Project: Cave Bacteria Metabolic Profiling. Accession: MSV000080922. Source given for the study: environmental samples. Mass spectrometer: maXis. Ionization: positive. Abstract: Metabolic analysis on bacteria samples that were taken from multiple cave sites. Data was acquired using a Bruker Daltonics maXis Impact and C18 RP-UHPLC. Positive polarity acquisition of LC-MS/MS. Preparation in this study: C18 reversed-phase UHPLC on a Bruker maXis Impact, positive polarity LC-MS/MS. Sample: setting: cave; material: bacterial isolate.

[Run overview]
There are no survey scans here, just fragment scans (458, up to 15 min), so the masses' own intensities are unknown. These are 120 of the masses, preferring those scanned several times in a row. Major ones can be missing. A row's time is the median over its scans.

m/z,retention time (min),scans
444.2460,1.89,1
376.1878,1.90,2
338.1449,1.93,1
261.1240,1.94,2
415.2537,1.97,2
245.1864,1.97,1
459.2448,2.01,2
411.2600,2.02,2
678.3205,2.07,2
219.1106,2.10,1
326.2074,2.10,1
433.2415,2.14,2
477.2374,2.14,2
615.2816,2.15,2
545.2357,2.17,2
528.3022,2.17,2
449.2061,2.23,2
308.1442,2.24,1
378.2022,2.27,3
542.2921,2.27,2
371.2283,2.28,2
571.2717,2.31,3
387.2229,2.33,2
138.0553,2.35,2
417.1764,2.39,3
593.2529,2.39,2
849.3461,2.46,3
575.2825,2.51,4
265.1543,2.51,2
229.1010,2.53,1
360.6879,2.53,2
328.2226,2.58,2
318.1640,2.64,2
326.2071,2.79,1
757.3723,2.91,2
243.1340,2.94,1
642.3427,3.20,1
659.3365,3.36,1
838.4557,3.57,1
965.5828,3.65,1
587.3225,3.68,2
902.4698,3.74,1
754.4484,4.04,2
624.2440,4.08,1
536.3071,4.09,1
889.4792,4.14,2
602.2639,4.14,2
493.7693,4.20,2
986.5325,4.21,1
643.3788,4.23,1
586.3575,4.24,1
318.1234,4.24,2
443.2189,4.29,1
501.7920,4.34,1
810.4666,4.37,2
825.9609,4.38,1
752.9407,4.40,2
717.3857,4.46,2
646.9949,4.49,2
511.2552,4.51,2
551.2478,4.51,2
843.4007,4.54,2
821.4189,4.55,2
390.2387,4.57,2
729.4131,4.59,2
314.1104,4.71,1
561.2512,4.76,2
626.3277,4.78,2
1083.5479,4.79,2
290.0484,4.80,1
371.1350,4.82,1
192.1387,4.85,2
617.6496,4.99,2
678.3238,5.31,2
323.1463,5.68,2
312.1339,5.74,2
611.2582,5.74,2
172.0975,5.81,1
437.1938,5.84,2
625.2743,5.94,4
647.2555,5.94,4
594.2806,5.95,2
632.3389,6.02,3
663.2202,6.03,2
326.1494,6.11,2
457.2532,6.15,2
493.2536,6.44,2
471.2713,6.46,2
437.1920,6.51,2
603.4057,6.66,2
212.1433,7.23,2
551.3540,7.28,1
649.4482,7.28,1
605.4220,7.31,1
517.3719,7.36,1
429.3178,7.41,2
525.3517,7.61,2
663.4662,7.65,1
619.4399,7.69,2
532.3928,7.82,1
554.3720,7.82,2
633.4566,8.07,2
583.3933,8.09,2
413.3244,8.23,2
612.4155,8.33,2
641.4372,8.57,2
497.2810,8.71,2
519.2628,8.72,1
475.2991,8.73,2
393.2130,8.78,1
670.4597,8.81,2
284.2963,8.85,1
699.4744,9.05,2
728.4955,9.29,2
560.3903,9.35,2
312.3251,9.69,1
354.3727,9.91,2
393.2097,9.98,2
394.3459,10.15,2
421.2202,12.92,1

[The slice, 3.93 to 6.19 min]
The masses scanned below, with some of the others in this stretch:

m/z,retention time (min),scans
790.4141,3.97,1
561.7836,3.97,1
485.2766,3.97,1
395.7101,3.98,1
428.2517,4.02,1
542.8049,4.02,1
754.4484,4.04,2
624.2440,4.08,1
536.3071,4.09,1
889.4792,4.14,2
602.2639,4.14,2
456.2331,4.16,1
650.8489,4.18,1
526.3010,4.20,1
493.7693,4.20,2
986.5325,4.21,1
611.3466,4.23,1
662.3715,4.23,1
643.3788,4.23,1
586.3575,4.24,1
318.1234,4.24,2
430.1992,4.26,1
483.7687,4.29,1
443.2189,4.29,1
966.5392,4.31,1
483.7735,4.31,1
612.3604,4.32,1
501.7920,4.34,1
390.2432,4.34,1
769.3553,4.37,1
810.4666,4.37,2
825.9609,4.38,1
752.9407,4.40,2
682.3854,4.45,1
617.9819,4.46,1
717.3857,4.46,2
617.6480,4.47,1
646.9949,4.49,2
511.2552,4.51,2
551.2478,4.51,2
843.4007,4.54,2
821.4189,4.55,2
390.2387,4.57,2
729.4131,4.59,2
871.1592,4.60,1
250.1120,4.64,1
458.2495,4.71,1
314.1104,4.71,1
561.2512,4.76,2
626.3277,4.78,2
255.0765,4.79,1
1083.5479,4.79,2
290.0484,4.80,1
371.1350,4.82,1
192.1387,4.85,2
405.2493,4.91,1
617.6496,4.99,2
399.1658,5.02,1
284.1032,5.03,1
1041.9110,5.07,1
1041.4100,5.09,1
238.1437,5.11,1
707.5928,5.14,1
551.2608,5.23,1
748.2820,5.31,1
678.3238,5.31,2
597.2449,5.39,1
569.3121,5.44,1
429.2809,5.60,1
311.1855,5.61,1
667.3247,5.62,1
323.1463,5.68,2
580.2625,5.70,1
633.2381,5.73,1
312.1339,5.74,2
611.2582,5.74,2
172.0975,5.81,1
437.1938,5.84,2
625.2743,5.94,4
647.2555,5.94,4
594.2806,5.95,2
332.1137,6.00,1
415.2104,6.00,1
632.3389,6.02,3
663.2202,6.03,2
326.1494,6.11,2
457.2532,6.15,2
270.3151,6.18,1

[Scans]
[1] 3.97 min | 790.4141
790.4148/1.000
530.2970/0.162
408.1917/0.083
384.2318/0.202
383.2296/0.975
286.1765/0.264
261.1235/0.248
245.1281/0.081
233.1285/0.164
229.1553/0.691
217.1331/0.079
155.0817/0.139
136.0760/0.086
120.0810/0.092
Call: Fragment formulas: 261.1235 C14H17N2O3+, 233.1285 C13H17N2O2+, 229.1553 C11H21N2O3+. Likely CCC(C)C(NC(=O)C1CCCN1C(=O)CNC(=O)C1CCCN1C(=O)C(Cc1ccccc1)NC(=O)C1CCCN1C(=O)C(N)Cc1ccc(O)cc1)C(=O)O or a close isomer (C41H55N7O9, [M+H]+).

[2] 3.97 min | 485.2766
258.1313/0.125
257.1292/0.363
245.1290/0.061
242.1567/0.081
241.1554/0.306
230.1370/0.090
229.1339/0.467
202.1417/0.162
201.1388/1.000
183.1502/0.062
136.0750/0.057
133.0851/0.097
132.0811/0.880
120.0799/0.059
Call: Assigned product ions: 229.1339 C14H17N2O+, 201.1388 C13H17N2+, 132.0811 C9H10N+. Ion C26H37N4O5+, likely [M+H]+ of C26H36N4O5; structure open. Likely class: Carboxylic acids and derivatives.

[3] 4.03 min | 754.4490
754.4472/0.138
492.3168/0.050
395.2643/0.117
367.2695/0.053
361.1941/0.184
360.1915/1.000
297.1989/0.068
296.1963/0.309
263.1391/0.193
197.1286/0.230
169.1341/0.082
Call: Fragment formulas: 263.1391 C14H19N2O3+, 197.1286 C10H17N2O2+, 169.1341 C9H17N2O+. Ion C39H60N7O8+, likely [M+H]+ of C39H59N7O8; structure open. Likely class: Polypeptides.
Possible structures for C39H59N7O8 [M+H]+ (probability):
  CC(C)C(N)C(=O)N1CCCC1C(=O)NC(C(=O)NC(C(=O)N1CCCC1C(=O)N1CCCC1C(=O)NC(Cc1ccccc1)C(=O)O)C(C)C)C(C)C (in silico) 0.12
  something else 0.88

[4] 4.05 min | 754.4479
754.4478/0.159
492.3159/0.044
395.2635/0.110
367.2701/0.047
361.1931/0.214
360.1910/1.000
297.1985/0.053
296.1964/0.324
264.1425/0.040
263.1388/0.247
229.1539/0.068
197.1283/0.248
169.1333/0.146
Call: Assigned product ions: 263.1388 C14H19N2O3+, 229.1539 C11H21N2O3+, 197.1283 C10H17N2O2+, 169.1333 C9H17N2O+. Ion C39H60N7O8+, likely [M+H]+ of C39H59N7O8; structure open.
Possible structures for C39H59N7O8 [M+H]+ (probability):
  CC(C)C(N)C(=O)N1CCCC1C(=O)NC(C(=O)NC(C(=O)N1CCCC1C(=O)N1CCCC1C(=O)NC(Cc1ccccc1)C(=O)O)C(C)C)C(C)C (in silico) 0.12
  something else 0.88

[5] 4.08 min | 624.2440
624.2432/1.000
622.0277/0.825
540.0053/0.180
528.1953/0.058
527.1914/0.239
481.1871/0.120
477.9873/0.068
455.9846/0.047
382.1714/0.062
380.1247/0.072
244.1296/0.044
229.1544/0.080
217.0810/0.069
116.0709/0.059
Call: Ion C29H39N5NaO7S+, likely [M+Na]+ of C29H39N5O7S; structure open.

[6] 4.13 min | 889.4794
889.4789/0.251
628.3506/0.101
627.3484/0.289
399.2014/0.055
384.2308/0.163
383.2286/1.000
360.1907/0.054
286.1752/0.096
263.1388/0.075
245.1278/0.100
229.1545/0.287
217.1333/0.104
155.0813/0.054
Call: Fragment formulas: 217.1333 C13H17N2O+, 155.0813 C7H11N2O2+. Tentatively CCC(C)C(NC(=O)C1CCCN1C(=O)CNC(=O)C1CCCN1C(=O)C(Cc1ccccc1)NC(=O)C1CCCN1C(=O)C(Cc1ccc(O)cc1)NC(=O)C(N)C(C)C)C(=O)O or a related isomer (C46H64N8O10, [M+H]+). Likely class: Carboxylic acids and derivatives.
Possible structures for C46H64N8O10 [M+H]+ (probability):
  CCC(C)C(NC(=O)C1CCCN1C(=O)CNC(=O)C1CCCN1C(=O)C(Cc1ccccc1)NC(=O)C1CCCN1C(=O)C(Cc1ccc(O)cc1)NC(=O)C(N)C(C)C)C(=O)O 0.38
  something else 0.62

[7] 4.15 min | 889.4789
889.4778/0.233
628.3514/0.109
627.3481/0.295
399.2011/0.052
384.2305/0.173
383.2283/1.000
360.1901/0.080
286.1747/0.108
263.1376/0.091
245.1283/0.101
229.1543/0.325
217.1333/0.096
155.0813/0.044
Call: Peaks explained: 217.1333 C13H17N2O+, 155.0813 C7H11N2O2+. Tentatively CCC(C)C(NC(=O)C1CCCN1C(=O)CNC(=O)C1CCCN1C(=O)C(Cc1ccccc1)NC(=O)C1CCCN1C(=O)C(Cc1ccc(O)cc1)NC(=O)C(N)C(C)C)C(=O)O or a related isomer (C46H64N8O10, [M+H]+).
Possible structures for C46H64N8O10 [M+H]+ (probability):
  CCC(C)C(NC(=O)C1CCCN1C(=O)CNC(=O)C1CCCN1C(=O)C(Cc1ccccc1)NC(=O)C1CCCN1C(=O)C(Cc1ccc(O)cc1)NC(=O)C(N)C(C)C)C(=O)O 0.38
  something else 0.62

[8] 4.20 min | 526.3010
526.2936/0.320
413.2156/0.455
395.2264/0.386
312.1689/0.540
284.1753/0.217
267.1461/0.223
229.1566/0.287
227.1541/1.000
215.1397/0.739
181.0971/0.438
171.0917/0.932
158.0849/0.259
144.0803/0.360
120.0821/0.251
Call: Not annotated.

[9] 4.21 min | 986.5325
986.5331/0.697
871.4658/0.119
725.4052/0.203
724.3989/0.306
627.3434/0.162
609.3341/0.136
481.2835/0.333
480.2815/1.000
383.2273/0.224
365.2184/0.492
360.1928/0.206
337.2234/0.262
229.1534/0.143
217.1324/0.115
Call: Tentatively CCC(C)C(NC(=O)C1CCCN1C(=O)CNC(=O)C1CCCN1C(=O)C(Cc1ccccc1)NC(=O)C1CCCN1C(=O)C(Cc1ccc(O)cc1)NC(=O)C(N)C(C)C)C(=O)N1CCCC1C(=O)O or a related isomer (C51H71N9O11, [M+H]+). Likely class: Carboxylic acids and derivatives.

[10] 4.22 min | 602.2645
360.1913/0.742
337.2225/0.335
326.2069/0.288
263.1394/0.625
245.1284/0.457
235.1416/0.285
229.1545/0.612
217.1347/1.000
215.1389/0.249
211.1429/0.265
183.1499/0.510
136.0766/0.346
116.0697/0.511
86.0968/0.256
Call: Comes out with scan 5, and together they fit one molecule, C29H39N5O7S, as [M+Na]+ there and [M+H]+ here. So this ion is probably C29H40N5O7S+.

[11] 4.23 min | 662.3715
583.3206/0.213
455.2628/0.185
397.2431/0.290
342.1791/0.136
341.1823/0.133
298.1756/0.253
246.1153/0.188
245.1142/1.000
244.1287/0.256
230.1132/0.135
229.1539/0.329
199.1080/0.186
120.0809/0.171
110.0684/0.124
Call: Unknown.

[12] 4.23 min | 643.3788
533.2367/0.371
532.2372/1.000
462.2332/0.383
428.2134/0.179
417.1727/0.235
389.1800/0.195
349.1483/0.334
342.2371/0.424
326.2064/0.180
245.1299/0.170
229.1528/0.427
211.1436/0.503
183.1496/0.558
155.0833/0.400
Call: Ion C33H51N6O7+, likely [M+H]+ of C33H50N6O7; structure open. A better scan would help confirm this.

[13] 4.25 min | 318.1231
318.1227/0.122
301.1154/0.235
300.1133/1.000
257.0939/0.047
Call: Precursor loses H2O to 300.1133. Tentative composition C19H16N3O2+.

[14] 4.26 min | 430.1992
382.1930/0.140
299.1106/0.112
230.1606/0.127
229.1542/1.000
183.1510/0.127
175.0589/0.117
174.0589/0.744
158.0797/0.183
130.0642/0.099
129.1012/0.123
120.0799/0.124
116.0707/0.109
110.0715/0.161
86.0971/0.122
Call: Precursor loses CH4S to 382.1930. Tentative composition C19H32N3O6S+. Likely class: Carboxylic acids and derivatives. A better scan would help confirm this.

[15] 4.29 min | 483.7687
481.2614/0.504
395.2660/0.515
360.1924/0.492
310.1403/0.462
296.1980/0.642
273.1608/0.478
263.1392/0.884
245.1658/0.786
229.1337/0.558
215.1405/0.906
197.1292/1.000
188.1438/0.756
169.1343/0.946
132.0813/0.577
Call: No annotation.

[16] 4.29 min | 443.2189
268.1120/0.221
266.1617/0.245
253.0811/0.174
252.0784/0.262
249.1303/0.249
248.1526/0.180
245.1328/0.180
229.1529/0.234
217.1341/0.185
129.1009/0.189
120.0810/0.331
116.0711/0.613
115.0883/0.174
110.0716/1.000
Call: Small ions: 116.0711 C5H10NO2+, 115.0883 C5H11N2O+. Formula candidates: C24H31N2O6+, score 0.13.

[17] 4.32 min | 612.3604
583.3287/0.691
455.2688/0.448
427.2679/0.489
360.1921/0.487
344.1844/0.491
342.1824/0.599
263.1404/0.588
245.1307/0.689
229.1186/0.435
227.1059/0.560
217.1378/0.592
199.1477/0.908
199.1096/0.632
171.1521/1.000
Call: Unknown.

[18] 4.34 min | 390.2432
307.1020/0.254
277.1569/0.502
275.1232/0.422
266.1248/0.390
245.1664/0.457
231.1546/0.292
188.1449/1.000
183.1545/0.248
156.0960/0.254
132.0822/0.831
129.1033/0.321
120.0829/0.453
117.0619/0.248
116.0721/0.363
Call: Tentative composition C21H32N3O4+. A better scan would help confirm this.

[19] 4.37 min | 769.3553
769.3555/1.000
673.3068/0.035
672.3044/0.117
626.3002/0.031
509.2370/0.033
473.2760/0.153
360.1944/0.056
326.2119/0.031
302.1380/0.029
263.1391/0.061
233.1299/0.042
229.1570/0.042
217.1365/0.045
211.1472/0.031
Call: Ion C39H50N6NaO9+, likely [M+Na]+ of C39H50N6O9; structure open. Another ion of the same compound would help confirm this.

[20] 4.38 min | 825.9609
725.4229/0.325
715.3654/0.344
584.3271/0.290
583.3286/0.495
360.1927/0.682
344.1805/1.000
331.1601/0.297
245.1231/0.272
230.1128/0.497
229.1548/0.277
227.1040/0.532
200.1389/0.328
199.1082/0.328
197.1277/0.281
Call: No confident match or formula.

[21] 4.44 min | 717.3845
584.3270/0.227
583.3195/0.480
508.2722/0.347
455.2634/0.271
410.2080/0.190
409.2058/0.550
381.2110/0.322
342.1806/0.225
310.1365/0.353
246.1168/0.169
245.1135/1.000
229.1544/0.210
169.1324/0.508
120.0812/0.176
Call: No confident match or formula.

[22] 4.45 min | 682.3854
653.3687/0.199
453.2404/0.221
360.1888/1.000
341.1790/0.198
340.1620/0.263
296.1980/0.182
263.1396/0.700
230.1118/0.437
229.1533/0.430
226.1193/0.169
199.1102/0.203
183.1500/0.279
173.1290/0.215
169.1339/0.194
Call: Unknown.

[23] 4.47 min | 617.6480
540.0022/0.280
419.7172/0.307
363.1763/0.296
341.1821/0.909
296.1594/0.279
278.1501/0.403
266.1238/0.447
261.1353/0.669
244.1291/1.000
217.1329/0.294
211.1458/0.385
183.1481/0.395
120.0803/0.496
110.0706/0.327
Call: Unassigned.

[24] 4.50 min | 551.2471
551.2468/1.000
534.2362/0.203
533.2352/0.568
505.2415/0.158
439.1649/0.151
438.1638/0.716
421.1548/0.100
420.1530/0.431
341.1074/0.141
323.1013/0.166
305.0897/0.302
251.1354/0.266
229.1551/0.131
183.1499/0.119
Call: Precursor loses H2O to 533.2352, CH2O2 to 505.2415. Ion C27H36N4NaO7+, likely [M+Na]+ of C27H36N4O7; structure open. A better scan would help confirm this.

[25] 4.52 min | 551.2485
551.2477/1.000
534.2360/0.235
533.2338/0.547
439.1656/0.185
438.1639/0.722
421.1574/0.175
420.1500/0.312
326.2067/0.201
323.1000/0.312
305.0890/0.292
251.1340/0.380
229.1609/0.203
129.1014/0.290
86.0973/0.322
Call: Ion C27H36N4NaO7+, likely [M+Na]+ of C27H36N4O7; structure open. A better scan would help confirm this.

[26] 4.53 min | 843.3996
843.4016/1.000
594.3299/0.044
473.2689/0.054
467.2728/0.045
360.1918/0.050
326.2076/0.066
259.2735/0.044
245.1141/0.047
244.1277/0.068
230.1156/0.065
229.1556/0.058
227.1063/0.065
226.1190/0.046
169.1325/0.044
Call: Ion C41H56N8NaO10+, likely [M+Na]+ of C41H56N8O10; structure open. Another ion of the same compound would help confirm this.

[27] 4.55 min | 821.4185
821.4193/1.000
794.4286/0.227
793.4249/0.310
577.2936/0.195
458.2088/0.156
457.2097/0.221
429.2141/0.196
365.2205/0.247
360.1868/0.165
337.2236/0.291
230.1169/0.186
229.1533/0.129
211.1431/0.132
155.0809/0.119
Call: Comes out with scan 26, and the two masses fit one molecule, C41H56N8O10, as [M+Na]+ there and [M+H]+ here. The ion is then C41H57N8O10+.

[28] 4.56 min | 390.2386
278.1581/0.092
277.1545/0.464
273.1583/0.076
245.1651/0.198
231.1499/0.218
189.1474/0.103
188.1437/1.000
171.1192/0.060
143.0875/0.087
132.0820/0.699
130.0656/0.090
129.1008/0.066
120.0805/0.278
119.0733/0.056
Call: Assigned product ions: 188.1437 C13H18N+, 132.0820 C9H10N+. Tentative composition C21H32N3O4+.

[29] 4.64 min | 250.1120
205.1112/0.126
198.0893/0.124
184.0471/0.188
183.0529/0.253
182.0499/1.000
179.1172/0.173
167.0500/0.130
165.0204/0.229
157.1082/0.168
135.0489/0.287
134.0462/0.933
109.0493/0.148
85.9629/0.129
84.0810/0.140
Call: Precursor loses C5H8 to 182.0499. Ion C11H16N5S+, likely [M+H]+ of C11H15N5S; structure open. A better scan would help confirm this.

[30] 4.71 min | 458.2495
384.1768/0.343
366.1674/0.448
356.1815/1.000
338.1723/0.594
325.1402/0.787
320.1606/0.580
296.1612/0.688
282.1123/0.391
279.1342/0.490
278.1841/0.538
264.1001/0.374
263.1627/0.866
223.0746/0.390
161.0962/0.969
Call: Precursor loses C6H12O6 to 278.1841. Fragments: 325.1402 C20H21O4+, 263.1627 C16H23O3+, 161.0962 C11H13O+. Ion C26H36NO6+, likely [M+H]+ of C26H35NO6; structure open.

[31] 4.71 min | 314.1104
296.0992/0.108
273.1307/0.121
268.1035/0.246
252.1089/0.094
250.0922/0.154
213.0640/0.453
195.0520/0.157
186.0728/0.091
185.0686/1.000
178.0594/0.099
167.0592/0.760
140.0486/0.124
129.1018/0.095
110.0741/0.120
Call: Precursor loses H2O to 296.0992, CH2O2 to 268.1035, CH2O2 + H2O to 250.0922, C5H7NO3 to 185.0686. Fragment formulas: 213.0640 C12H9N2O2+, 167.0592 C11H7N2+. [M+H]+ of C16H15N3O4; best candidate, uncertain: CC(O)C(NC(=O)c1cc2c(cn1)[nH]c1ccccc12)C(=O)O.
Possible structures for C16H15N3O4 [M+H]+ (probability):
  CC(O)C(NC(=O)c1cc2c(cn1)[nH]c1ccccc12)C(=O)O 0.56
  CC(O)C(NC(=O)c1nccc2c1[nH]c1ccccc12)C(=O)O (in silico) 0.04
  something else 0.40

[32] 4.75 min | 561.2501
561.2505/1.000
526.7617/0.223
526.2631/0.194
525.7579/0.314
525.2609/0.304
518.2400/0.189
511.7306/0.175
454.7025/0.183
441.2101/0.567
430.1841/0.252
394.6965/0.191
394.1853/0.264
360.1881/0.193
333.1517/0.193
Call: No confident match or formula.

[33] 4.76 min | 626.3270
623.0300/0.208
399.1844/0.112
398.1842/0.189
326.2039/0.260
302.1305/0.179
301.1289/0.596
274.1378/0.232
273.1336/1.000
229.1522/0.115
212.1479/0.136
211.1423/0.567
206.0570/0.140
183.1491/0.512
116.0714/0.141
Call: Fragments: 398.1842 C20H24N5O4+, 183.1491 C10H19N2O+, 116.0714 C5H10NO2+. Ion C31H44N7O7+, likely [M+H]+ of C31H43N7O7; structure open.

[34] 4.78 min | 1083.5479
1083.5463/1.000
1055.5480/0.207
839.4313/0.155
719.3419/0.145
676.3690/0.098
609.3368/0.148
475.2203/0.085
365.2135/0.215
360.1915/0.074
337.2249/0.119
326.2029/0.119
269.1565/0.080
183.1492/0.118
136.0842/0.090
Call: Precursor loses CO to 1055.5480.

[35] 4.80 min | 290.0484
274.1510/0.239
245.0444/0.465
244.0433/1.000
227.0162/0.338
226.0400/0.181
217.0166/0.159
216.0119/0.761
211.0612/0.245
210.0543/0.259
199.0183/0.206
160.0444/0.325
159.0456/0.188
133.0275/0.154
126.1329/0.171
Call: Precursor loses CH2O2 to 244.0433. Composition C14H12NO4S+; not identified further. A better scan would help confirm this.

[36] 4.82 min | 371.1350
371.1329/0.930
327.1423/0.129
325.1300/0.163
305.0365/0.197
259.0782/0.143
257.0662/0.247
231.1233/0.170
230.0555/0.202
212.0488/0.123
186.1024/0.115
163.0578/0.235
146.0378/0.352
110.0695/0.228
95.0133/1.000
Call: Precursor loses CH2O2 to 325.1300. Formula candidates: C18H19N4O5+, score 0.21.

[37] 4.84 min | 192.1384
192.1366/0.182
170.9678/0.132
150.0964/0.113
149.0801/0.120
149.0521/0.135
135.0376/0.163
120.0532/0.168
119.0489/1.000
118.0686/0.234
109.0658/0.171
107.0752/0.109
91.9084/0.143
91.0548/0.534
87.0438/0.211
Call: Fragments: 119.0489 C8H7O+, 91.0548 C7H7+. [M+H]+ of C12H17NO; best candidate, uncertain: DEET, CCN(CC)C(=O)c1cccc(C)c1.

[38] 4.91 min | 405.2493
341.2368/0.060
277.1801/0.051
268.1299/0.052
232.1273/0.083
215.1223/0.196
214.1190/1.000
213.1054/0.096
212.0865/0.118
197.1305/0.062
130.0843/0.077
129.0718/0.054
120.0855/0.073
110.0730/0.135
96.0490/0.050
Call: Comes out with scan 37, and together they fit one molecule, C12H17NO, as [M+H]+ there and [2M+Na]+ here. [2M+Na]+ of C12H17NO, probably DEET, CCN(CC)C(=O)c1cccc(C)c1. Another ion of the same compound would help confirm this.

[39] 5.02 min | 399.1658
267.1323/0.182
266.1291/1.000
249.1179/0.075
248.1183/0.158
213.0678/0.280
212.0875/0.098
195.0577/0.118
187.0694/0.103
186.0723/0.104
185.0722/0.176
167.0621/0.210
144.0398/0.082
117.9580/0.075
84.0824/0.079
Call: Ion C20H23N4O5+, likely [M+H]+ of C20H22N4O5; structure open. A better scan would help confirm this.
Possible structures for C20H22N4O5 [M+H]+ (probability):
  CC(C)C(NC(=O)c1cc2c(cn1)[nH]c1ccccc12)C(=O)NC(CO)C(=O)O (in silico) 0.18
  something else 0.82

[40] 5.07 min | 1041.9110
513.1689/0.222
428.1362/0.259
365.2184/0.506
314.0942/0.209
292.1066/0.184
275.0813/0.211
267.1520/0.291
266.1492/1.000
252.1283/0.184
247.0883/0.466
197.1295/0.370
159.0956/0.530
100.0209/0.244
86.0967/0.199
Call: Small ions: 86.0967 C5H12N+. Commonly read as 86.0967 (leucine or isoleucine immonium), though other structures fit.

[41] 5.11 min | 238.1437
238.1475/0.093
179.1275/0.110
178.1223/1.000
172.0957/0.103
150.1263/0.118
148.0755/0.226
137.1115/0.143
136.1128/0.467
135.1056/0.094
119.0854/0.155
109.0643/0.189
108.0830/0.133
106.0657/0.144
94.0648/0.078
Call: Precursor loses C2H4O2 to 178.1223. Assigned ions: 178.1223 C11H16NO+, 148.0755 C9H10NO+, 136.1128 C9H14N+, 109.0643 C7H9O+. Tentative composition C13H20NO3+.

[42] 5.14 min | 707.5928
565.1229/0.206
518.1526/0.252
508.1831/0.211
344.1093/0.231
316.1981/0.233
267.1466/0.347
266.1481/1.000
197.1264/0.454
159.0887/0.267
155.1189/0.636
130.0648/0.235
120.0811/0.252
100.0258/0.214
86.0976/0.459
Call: Small ions: 86.0976 C5H12N+. Commonly read as 86.0976 (leucine or isoleucine immonium), though other structures fit.

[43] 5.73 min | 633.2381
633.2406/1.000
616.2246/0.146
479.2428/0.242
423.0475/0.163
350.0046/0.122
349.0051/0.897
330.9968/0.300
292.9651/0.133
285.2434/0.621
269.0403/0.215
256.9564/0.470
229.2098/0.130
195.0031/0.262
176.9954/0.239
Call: Not annotated.

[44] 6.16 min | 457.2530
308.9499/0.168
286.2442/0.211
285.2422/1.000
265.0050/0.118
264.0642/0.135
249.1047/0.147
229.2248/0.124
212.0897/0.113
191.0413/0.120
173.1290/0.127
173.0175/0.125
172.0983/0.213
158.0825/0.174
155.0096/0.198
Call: Peaks explained: 285.2422 C17H33O3+, 155.0096 C3H8O5P+. Likely the lipid LPG 14:0 (C20H41O9P, [M+H]+).

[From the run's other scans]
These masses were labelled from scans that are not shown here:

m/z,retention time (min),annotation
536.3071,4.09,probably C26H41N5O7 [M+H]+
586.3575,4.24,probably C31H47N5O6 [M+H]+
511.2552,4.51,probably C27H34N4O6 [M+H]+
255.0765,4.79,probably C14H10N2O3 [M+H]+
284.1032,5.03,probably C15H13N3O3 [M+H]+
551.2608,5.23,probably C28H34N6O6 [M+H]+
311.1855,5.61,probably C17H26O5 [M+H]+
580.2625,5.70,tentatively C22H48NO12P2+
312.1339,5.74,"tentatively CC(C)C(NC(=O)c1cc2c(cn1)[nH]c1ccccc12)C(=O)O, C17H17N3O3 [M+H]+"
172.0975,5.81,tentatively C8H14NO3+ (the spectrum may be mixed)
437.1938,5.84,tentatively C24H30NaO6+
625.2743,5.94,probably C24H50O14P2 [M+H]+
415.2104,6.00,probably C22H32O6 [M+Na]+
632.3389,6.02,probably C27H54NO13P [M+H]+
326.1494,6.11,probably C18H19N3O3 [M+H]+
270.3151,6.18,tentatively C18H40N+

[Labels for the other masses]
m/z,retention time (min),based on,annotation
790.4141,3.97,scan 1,"likely CCC(C)C(NC(=O)C1CCCN1C(=O)CNC(=O)C1CCCN1C(=O)C(Cc1ccccc1)NC(=O)C1CCCN1C(=O)C(N)Cc1ccc(O)cc1)C(=O)O or an isomer, C41H55N7O9 [M+H]+"
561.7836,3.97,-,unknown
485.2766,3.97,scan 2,probably C26H36N4O5 [M+H]+
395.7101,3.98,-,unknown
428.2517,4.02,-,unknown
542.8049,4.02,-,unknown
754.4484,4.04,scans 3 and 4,probably C39H59N7O8 [M+H]+
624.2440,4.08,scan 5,probably C29H39N5O7S [M+Na]+
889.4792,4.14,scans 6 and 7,"tentatively CCC(C)C(NC(=O)C1CCCN1C(=O)CNC(=O)C1CCCN1C(=O)C(Cc1ccccc1)NC(=O)C1CCCN1C(=O)C(Cc1ccc(O)cc1)NC(=O)C(N)C(C)C)C(=O)O or an isomer, C46H64N8O10 [M+H]+"
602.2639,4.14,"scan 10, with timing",probably [M+H]+ of the molecule that gives 624.2440 (C29H39N5O7S)
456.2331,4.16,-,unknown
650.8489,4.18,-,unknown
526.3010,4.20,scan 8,unknown
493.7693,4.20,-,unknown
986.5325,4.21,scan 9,"tentatively CCC(C)C(NC(=O)C1CCCN1C(=O)CNC(=O)C1CCCN1C(=O)C(Cc1ccccc1)NC(=O)C1CCCN1C(=O)C(Cc1ccc(O)cc1)NC(=O)C(N)C(C)C)C(=O)N1CCCC1C(=O)O or an isomer, C51H71N9O11 [M+H]+"
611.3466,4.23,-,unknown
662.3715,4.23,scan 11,unknown
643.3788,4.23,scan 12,probably C33H50N6O7 [M+H]+
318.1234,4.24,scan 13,tentatively C19H16N3O2+
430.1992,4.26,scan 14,tentatively C19H32N3O6S+
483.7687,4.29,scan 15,unknown
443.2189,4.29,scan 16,unknown
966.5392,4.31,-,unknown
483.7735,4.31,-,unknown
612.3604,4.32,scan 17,unknown
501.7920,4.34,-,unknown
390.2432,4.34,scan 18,tentatively C21H32N3O4+
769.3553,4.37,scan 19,probably C39H50N6O9 [M+Na]+
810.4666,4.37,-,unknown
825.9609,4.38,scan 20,unknown
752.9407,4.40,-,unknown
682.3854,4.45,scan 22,unknown
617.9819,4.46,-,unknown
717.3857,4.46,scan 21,unknown
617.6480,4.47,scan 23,unknown
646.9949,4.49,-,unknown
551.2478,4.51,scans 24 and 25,probably C27H36N4O7 [M+Na]+
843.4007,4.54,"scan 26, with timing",probably [M+Na]+ of the molecule that gives 821.4189 (C41H56N8O10)
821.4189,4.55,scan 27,probably C41H56N8O10 [M+H]+
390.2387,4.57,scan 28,tentatively C21H32N3O4+
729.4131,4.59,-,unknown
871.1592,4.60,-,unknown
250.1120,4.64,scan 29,probably C11H15N5S [M+H]+
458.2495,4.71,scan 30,probably C26H35NO6 [M+H]+
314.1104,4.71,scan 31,"tentatively CC(O)C(NC(=O)c1cc2c(cn1)[nH]c1ccccc12)C(=O)O, C16H15N3O4 [M+H]+"
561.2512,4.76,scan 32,unknown
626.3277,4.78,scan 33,probably C31H43N7O7 [M+H]+
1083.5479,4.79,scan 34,unknown
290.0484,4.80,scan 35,probably C14H12NO4S+
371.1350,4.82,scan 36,unknown
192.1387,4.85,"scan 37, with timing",probably [M+H]+ of the molecule that gives 405.2493 (likely DEET)
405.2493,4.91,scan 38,"likely DEET, C12H17NO [2M+Na]+"
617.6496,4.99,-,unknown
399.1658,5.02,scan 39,probably C20H22N4O5 [M+H]+
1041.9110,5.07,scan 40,unknown
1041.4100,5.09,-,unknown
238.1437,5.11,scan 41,tentatively C13H20NO3+
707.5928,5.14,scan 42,unknown
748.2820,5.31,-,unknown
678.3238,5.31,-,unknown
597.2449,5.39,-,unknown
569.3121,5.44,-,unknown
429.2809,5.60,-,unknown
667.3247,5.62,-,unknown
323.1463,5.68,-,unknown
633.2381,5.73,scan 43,unknown
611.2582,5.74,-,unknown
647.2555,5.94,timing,probably [M+Na]+ of the molecule that gives 625.2743 (C24H50O14P2)
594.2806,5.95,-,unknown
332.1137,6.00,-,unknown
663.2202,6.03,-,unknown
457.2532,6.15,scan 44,"likely LPG 14:0, C20H41O9P [M+H]+"

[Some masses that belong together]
- At 4.08 min, 2 masses probably come from one molecule, C29H39N5O7S: 624.2440 [M+Na]+ and 602.2639 [M+H]+.
- At 4.55 min, 2 masses probably come from one molecule, C41H56N8O10: 821.4189 [M+H]+ and 843.4007 [M+Na]+.
- At 4.91 min, 2 masses probably come from one molecule, likely DEET (C12H17NO): 405.2493 [2M+Na]+ and 192.1387 [M+H]+.
- At 5.94 min, 2 masses probably come from one molecule, C24H50O14P2: 625.2743 [M+H]+ and 647.2555 [M+Na]+.